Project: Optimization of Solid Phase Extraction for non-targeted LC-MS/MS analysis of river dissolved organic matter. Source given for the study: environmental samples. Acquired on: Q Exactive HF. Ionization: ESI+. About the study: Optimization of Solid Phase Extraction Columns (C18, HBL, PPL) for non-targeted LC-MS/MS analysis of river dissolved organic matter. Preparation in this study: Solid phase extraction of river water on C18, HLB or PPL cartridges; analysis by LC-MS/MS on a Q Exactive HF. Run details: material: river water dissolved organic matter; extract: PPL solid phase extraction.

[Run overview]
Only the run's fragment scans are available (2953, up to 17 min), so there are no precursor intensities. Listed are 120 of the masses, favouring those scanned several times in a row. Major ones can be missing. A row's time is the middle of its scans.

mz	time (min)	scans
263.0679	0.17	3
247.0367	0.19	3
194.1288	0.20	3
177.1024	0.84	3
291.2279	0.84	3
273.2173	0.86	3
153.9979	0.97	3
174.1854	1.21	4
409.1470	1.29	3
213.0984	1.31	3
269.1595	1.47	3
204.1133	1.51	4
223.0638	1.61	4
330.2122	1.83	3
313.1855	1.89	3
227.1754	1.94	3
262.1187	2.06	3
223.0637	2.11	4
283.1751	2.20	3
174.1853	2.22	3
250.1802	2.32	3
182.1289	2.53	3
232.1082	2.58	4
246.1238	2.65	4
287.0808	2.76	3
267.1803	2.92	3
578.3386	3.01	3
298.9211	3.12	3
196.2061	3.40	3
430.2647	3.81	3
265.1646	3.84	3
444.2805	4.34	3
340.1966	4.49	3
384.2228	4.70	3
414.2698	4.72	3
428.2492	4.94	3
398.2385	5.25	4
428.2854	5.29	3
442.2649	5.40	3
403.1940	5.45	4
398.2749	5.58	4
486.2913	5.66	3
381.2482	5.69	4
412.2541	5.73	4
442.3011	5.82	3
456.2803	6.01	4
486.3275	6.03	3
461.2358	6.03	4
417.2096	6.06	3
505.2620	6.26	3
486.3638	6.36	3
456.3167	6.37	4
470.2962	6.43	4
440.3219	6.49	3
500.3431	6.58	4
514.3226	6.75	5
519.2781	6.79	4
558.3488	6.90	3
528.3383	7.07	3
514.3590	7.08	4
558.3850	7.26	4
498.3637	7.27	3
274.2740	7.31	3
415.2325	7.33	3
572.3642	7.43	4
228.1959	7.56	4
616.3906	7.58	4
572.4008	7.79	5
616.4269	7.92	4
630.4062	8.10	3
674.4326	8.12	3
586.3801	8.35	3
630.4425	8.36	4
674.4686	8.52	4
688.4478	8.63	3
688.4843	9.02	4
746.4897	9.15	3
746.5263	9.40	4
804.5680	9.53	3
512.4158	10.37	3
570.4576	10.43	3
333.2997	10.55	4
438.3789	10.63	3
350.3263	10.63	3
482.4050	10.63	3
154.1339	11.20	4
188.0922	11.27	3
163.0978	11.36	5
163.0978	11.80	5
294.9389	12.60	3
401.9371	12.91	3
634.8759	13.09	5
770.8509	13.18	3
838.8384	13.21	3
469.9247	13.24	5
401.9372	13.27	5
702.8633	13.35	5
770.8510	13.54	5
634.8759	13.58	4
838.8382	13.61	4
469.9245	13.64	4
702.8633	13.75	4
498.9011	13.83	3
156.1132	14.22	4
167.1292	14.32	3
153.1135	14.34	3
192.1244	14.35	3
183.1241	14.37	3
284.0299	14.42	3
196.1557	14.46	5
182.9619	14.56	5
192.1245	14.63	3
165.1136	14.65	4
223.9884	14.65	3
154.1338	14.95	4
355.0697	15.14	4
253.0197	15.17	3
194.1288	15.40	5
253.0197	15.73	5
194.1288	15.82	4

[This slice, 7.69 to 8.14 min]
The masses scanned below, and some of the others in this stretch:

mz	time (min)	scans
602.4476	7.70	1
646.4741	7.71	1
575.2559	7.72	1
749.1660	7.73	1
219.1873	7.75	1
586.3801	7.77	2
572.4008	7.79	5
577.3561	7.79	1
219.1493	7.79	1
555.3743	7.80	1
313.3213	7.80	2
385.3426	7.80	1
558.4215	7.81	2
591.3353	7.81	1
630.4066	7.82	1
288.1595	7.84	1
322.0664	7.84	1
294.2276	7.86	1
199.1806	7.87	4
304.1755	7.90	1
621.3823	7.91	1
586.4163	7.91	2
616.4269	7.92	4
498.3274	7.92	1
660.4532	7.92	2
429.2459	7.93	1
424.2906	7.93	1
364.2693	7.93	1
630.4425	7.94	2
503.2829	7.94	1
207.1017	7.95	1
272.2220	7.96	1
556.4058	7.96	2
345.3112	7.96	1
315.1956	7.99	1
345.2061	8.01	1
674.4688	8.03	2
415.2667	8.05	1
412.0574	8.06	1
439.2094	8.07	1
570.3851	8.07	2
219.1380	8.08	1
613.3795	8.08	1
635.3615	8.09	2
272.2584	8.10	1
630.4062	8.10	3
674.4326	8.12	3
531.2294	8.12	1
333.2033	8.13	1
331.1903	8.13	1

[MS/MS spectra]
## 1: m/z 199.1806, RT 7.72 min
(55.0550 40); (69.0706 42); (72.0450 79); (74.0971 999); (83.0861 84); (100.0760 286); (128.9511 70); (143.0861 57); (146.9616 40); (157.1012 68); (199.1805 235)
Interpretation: Fragments: 100.0760 C5H10NO+, 83.0861 C6H11+, 74.0971 C4H12N+, 72.0450 C3H6NO+, 69.0706 C5H9+, 55.0550 C4H7+. Likely formula C11H22N2O ([M+H]+, ion C11H23N2O+). Class: Organic carbonic acids and derivatives.
Structure candidates for C11H22N2O [M+H]+, most likely first:
- 3-cyclohexyl-1,1-diethylurea, CCN(CC)C(=O)NC1CCCCC1, p=20%
- something else, p=80%

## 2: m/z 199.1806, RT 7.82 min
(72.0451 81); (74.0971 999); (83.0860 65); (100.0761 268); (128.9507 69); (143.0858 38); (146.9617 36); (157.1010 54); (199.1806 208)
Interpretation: Assigned product ions: 100.0761 C5H10NO+, 83.0860 C6H11+, 74.0971 C4H12N+, 72.0451 C3H6NO+. Likely formula C11H22N2O ([M+H]+, ion C11H23N2O+). Class: Organic carbonic acids and derivatives.
Structure candidates for C11H22N2O [M+H]+, most likely first:
- 3-cyclohexyl-1,1-diethylurea, CCN(CC)C(=O)NC1CCCCC1, p=20%
- something else, p=80%

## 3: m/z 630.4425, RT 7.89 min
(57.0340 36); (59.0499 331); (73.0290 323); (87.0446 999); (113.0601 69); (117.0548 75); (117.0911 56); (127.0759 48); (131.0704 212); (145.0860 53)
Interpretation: Assigned ions: 87.0446 C4H7O2+, 73.0290 C3H5O2+, 59.0499 C3H7O+. Likely formula C30H60O12 ([M+NH4]+, ion C30H64NO12+).
Structure candidates for C30H60O12 [M+NH4]+, most likely first:
- CC(O)COC(C)COC(C)COC(C)COC(C)COC(C)COC(C)COC(C)COC(C)COCCC(=O)O, p=6%
- CCCCCCCCOCCOCCOCCOCCOCCOCCOCCOCCOCCOCCC(=O)OC, p=5%
- something else, p=89%

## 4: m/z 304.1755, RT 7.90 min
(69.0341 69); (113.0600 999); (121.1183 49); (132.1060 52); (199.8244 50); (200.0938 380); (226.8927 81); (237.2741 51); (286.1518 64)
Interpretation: Fragment formulas: 113.0600 C6H9O2+, 69.0341 C4H5O+. Likely C=C(C)C(=O)OCCOCCOCCOC(=O)C(=C)C (C14H22O6, [M+NH4]+). Class: Carboxylic acids and derivatives.
Structure candidates for C14H22O6 [M+NH4]+, most likely first:
- C=C(C)C(=O)OCCOCCOCCOC(=O)C(=C)C, p=70%
- something else, p=30%

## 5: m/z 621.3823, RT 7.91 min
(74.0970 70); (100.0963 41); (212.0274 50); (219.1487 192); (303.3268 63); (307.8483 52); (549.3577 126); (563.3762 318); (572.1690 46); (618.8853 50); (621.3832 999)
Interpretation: Tentative composition C29H58NaO12+. Another ion of the same compound would help confirm this.

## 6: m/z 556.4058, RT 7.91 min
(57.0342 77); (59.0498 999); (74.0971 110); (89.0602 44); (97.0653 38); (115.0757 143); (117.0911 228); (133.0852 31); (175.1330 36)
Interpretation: Fragment formulas: 117.0911 C6H13O2+, 115.0757 C6H11O2+, 59.0498 C3H7O+, 57.0342 C3H5O+. Likely formula C27H54O10 ([M+NH4]+, ion C27H58NO10+). Class: Organooxygen compounds.
Structure candidates for C27H54O10 [M+NH4]+, most likely first:
- CC(O)COC(C)COC(C)COC(C)COC(C)COC(C)COC(C)COC(C)COCC1CO1 (in silico), p=11%
- CC(CO)OCC(C)OCC(C)OCC(C)OCC(C)OCC(C)OCC(C)OCC(C)OCC1CO1 (in silico), p=3%
- something else, p=86%

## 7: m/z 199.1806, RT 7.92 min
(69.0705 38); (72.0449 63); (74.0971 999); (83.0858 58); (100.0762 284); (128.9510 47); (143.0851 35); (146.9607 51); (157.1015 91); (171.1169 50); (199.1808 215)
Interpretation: Assigned ions: 100.0762 C5H10NO+, 74.0971 C4H12N+. Likely formula C11H22N2O ([M+H]+, ion C11H23N2O+). Class: Organic carbonic acids and derivatives.
Structure candidates for C11H22N2O [M+H]+, most likely first:
- 3-cyclohexyl-1,1-diethylurea, CCN(CC)C(=O)NC1CCCCC1, p=20%
- something else, p=80%

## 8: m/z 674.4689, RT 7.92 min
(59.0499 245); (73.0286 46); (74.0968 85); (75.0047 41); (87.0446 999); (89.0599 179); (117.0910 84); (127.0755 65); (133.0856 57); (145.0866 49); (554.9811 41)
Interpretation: Fragment formulas: 117.0910 C6H13O2+, 89.0599 C4H9O2+, 87.0446 C4H7O2+, 59.0499 C3H7O+. Likely formula C32H64O13 ([M+NH4]+, ion C32H68NO13+).
Structure candidates for C32H64O13 [M+NH4]+, most likely first:
- CCCCCCCCOCCOCCOCCOCCOCCOCCOCCOCCOCCOCCOCCOC(C)=O, p=34%
- CCCCCCCCOCCOCCOCCOCCOCCOCCOCCOCCOCCOCCOCCC(=O)OC, p=4%
- something else, p=62%

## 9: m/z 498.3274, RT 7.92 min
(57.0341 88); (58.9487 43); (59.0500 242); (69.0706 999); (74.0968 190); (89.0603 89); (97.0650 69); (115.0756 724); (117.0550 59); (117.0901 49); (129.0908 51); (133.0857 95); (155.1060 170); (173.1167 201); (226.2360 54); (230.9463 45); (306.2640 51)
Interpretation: Peaks explained: 173.1167 C9H17O3+, 155.1060 C9H15O2+, 133.0857 C6H13O3+, 115.0756 C6H11O2+, 69.0706 C5H9+, 59.0500 C3H7O+. Tentative composition C23H48NO10+.

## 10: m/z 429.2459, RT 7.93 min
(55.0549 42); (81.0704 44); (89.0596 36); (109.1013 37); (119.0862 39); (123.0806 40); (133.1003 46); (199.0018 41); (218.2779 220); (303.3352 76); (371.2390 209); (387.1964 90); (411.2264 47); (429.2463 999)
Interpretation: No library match. Formula: undetermined. By mass alone: 123.0806 C8H11O+, 109.1013 C8H13+, 89.0596 C4H9O2+, 81.0704 C6H9+. Possible markers: 89.0596 (polyethylene glycol unit).

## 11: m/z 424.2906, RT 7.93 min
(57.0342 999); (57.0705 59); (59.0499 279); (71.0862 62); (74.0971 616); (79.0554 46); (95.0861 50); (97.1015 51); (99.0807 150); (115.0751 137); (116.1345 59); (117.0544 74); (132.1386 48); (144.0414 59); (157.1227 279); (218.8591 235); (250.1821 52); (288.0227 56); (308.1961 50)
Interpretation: Assigned product ions: 157.1227 C9H17O2+, 117.0544 C5H9O3+, 115.0751 C6H11O2+, 99.0807 C6H11O+, 59.0499 C3H7O+, 57.0342 C3H5O+. Tentative composition C20H42NO8+.

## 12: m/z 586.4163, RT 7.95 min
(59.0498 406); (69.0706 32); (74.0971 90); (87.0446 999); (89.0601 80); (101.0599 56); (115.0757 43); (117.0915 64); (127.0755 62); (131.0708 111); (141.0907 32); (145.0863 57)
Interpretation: Fragment formulas: 131.0708 C6H11O3+, 89.0601 C4H9O2+, 87.0446 C4H7O2+, 59.0498 C3H7O+. Tentative composition C28H60NO11+.

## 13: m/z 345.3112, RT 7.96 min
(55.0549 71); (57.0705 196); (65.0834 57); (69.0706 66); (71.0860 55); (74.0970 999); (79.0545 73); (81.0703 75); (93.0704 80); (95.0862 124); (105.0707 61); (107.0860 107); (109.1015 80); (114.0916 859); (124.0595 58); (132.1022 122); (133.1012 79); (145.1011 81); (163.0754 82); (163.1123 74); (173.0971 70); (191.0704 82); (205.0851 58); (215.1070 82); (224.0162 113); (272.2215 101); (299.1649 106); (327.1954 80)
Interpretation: Peaks explained: 114.0916 C6H12NO+, 74.0970 C4H12N+. Tentative composition C19H41N2O3+.

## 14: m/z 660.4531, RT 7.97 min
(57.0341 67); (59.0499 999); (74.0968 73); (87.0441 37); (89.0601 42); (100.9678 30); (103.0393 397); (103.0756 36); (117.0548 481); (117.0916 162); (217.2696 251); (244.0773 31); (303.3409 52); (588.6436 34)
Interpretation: Assigned product ions: 117.0916 C6H13O2+, 117.0548 C5H9O3+, 103.0393 C4H7O3+, 59.0499 C3H7O+. Likely formula C31H62O13 ([M+NH4]+, ion C31H66NO13+).
Structure candidates for C31H62O13 [M+NH4]+, most likely first:
- CCCCCCCCOCCOCCOCCOCCOCCOCCOCCOCCOCCOCCOCC(=O)OC, p=19%
- something else, p=81%

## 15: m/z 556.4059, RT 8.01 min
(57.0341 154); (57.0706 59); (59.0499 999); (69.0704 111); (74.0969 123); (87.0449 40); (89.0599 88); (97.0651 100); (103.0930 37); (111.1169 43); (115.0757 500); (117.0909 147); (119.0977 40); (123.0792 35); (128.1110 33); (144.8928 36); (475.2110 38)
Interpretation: Fragments: 115.0757 C6H11O2+, 59.0499 C3H7O+, 57.0341 C3H5O+. Likely formula C27H54O10 ([M+NH4]+, ion C27H58NO10+). Class: Organooxygen compounds.
Structure candidates for C27H54O10 [M+NH4]+, most likely first:
- CC(O)COC(C)COC(C)COC(C)COC(C)COC(C)COC(C)COC(C)COCC1CO1 (in silico), p=11%
- CC(CO)OCC(C)OCC(C)OCC(C)OCC(C)OCC(C)OCC(C)OCC(C)OCC1CO1 (in silico), p=3%
- something else, p=86%

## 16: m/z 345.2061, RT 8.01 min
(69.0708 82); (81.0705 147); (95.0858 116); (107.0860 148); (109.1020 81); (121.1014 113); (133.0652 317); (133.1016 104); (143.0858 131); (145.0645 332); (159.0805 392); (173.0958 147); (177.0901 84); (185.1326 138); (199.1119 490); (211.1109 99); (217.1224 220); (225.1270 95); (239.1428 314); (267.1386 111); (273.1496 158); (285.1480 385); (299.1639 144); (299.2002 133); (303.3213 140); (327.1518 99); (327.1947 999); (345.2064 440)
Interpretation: Likely formula C21H28O4 ([M+H]+, ion C21H29O4+).
Structure candidates for C21H28O4 [M+H]+, most likely first:
- Methyl 15-hydroxy-7-oxodehydroabietate, COC(=O)C1(C)CCCC2(C)c3ccc(C(C)(C)O)cc3C(=O)CC12, p=8%
- CC(C)c1cc2c(cc1C(=O)O)C1(C)CCCC(C)(C(=O)O)C1CC2, p=7%
- CC12CCC3c4ccc(O)cc4CCC3C1C(CCC(=O)O)CC2O, p=4%
- CCC(C)(O)c1ccc2c(c1)C(=O)CC1C(C)(C(=O)O)CCCC21C (in silico), p=3%
- something else, p=78%

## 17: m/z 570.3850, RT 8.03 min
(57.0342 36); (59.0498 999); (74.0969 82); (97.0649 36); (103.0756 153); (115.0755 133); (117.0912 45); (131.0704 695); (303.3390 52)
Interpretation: Assigned ions: 131.0704 C6H11O3+, 59.0498 C3H7O+. Tentative composition C27H56NO11+.

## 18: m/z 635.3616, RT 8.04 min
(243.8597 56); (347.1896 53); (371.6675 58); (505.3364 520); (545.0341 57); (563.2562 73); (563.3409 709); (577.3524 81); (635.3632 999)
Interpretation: Tentative composition C29H56NaO13+.
Structure candidates for C29H56O13 [M+Na]+, most likely first:
- CCCCCCCC(=O)OCCOCCOCCOCCOCCOCCOCCOCCOCCOCCC(=O)O, p=40%
- CCCCC(CC)C(=O)OCCOCCOCCOCCOCCOCCOCCOCCOCCOCCC(=O)O, p=10%
- CCCCCCCCC(=O)OCCOCCOCCOCCOCCOCCOCCOCCOCCOCC(=O)O, p=7%
- C=CC(=O)OCCOCCOCCOCCOCCOCCOCCOCCOCCOCCOCCOCCCC, p=3%
- something else, p=40%

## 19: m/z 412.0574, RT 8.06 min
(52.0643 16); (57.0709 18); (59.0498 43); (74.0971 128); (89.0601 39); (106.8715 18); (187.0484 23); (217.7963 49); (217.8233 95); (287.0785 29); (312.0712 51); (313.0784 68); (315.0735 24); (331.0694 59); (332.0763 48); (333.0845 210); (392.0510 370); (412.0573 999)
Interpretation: Fragments: 392.0510 C17H12F2N3O4S+, 333.0845 C17H12F3N2O2+, 313.0784 C17H11F2N2O2+. Likely Carboxylic acid celecoxib, NS(=O)(=O)c1ccc(-n2nc(C(F)(F)F)cc2-c2ccc(C(=O)O)cc2)cc1 (C17H12F3N3O4S, [M+H]+).
Structure candidates for C17H12F3N3O4S [M+H]+, most likely first:
- Carboxylic acid celecoxib, NS(=O)(=O)c1ccc(-n2nc(C(F)(F)F)cc2-c2ccc(C(=O)O)cc2)cc1, p=80%
- something else, p=20%

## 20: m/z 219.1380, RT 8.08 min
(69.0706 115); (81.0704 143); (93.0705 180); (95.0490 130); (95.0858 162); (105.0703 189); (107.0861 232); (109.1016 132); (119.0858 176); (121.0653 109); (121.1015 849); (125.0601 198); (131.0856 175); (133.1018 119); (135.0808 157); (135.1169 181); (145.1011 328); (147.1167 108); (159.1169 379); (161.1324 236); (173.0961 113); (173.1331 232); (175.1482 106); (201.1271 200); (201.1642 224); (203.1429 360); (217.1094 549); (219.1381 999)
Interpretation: Assigned ions: 161.1324 C12H17+, 159.1169 C12H15+, 145.1011 C11H13+, 121.1015 C9H13+. Composition C14H19O2+; not identified further.

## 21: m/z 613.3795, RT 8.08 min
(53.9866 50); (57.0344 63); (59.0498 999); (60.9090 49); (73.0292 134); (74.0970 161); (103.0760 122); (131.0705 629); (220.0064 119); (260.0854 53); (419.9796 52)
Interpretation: Fragments: 131.0705 C6H11O3+, 59.0498 C3H7O+. Tentative composition C29H57O13+.

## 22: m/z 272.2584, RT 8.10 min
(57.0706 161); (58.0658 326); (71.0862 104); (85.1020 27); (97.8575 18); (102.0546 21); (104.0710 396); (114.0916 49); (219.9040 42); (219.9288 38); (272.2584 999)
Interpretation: Fragment formulas: 114.0916 C6H12NO+, 104.0710 C4H10NO2+, 85.1020 C6H13+, 71.0862 C5H11+, 58.0658 C3H8N+, 57.0706 C4H9+. Likely 2-(Dodecyldimethylammonio)acetate, CCCCCCCCCCCC[N+](C)(C)CC(=O)[O-] or a close isomer (C16H33NO2, [M+H]+). Class: Carboxylic acids and derivatives.

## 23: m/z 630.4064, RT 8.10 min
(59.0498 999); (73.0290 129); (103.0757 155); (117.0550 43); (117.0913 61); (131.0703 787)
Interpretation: Fragment formulas: 131.0703 C6H11O3+, 117.0913 C6H13O2+, 117.0550 C5H9O3+, 103.0757 C5H11O2+, 73.0290 C3H5O2+, 59.0498 C3H7O+. Likely formula C29H56O13 ([M+NH4]+, ion C29H60NO13+).

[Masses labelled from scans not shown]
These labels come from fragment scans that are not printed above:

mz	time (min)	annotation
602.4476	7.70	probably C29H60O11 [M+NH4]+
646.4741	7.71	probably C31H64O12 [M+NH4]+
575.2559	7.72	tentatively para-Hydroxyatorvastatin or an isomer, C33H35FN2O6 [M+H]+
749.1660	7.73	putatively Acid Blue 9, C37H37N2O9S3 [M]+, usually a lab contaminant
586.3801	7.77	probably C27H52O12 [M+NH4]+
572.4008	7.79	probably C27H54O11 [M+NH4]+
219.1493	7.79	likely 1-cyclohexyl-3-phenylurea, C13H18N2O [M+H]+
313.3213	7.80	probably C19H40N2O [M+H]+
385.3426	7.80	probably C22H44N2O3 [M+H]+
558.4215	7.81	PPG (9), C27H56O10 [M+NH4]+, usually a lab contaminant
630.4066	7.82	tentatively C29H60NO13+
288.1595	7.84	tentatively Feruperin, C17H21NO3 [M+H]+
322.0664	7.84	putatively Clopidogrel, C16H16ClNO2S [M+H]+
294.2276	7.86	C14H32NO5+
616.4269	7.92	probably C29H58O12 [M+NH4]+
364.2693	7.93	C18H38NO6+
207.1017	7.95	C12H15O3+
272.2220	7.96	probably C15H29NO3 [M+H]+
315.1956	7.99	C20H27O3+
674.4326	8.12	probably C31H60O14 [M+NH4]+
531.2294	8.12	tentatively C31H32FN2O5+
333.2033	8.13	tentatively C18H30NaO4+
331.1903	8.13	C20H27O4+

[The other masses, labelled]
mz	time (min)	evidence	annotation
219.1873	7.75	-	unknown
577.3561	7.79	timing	probably [M+Na]+ of the molecule that gives 572.4008 (C27H54O11)
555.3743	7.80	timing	probably [M+H]+ of the molecule that gives 572.4008 (C27H54O11)
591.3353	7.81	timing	probably [M+Na]+ of the molecule that gives 586.3801 (C27H52O12)
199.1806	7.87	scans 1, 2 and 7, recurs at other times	probably C11H22N2O [M+H]+ (perhaps background, or a peak's tail)
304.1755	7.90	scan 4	likely C=C(C)C(=O)OCCOCCOCCOC(=O)C(=C)C, C14H22O6 [M+NH4]+, usually a lab contaminant
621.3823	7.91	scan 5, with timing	probably [M+Na]+ of the molecule that gives 616.4269 (C29H58O12)
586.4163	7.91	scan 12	tentatively C28H60NO11+
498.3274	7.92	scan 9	tentatively C23H48NO10+
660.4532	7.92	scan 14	probably C31H62O13 [M+NH4]+
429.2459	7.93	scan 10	unknown
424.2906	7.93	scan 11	tentatively C20H42NO8+
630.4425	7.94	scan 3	probably C30H60O12 [M+NH4]+
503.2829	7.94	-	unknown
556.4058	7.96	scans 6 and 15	probably C27H54O10 [M+NH4]+
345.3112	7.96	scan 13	tentatively C19H41N2O3+
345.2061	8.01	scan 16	probably C21H28O4 [M+H]+
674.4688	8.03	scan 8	probably C32H64O13 [M+NH4]+
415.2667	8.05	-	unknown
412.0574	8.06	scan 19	likely Carboxylic acid celecoxib, C17H12F3N3O4S [M+H]+
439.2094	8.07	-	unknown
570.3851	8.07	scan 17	tentatively C27H56NO11+
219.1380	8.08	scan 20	C14H19O2+
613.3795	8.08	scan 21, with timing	probably [M+H]+ of the molecule that gives 630.4062 (C29H56O13)
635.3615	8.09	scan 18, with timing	probably [M+Na]+ of the molecule that gives 630.4062 (C29H56O13)
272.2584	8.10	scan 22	likely 2-(Dodecyldimethylammonio)acetate or an isomer, C16H33NO2 [M+H]+, usually a lab contaminant
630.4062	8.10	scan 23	probably C29H56O13 [M+NH4]+

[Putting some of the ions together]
- At 7.77 min, 2 masses probably come from one molecule, C27H52O12: 586.3801 [M+NH4]+ and 591.3353 [M+Na]+.
- At 7.79 min, 3 masses probably come from one molecule, C27H54O11: 572.4008 [M+NH4]+, 555.3743 [M+H]+ and 577.3561 [M+Na]+.
- At 7.92 min, 2 masses probably come from one molecule, C29H58O12: 616.4269 [M+NH4]+ and 621.3823 [M+Na]+.
- At 8.10 min, 3 masses probably come from one molecule, C29H56O13: 630.4062 [M+NH4]+, 613.3795 [M+H]+ and 635.3615 [M+Na]+.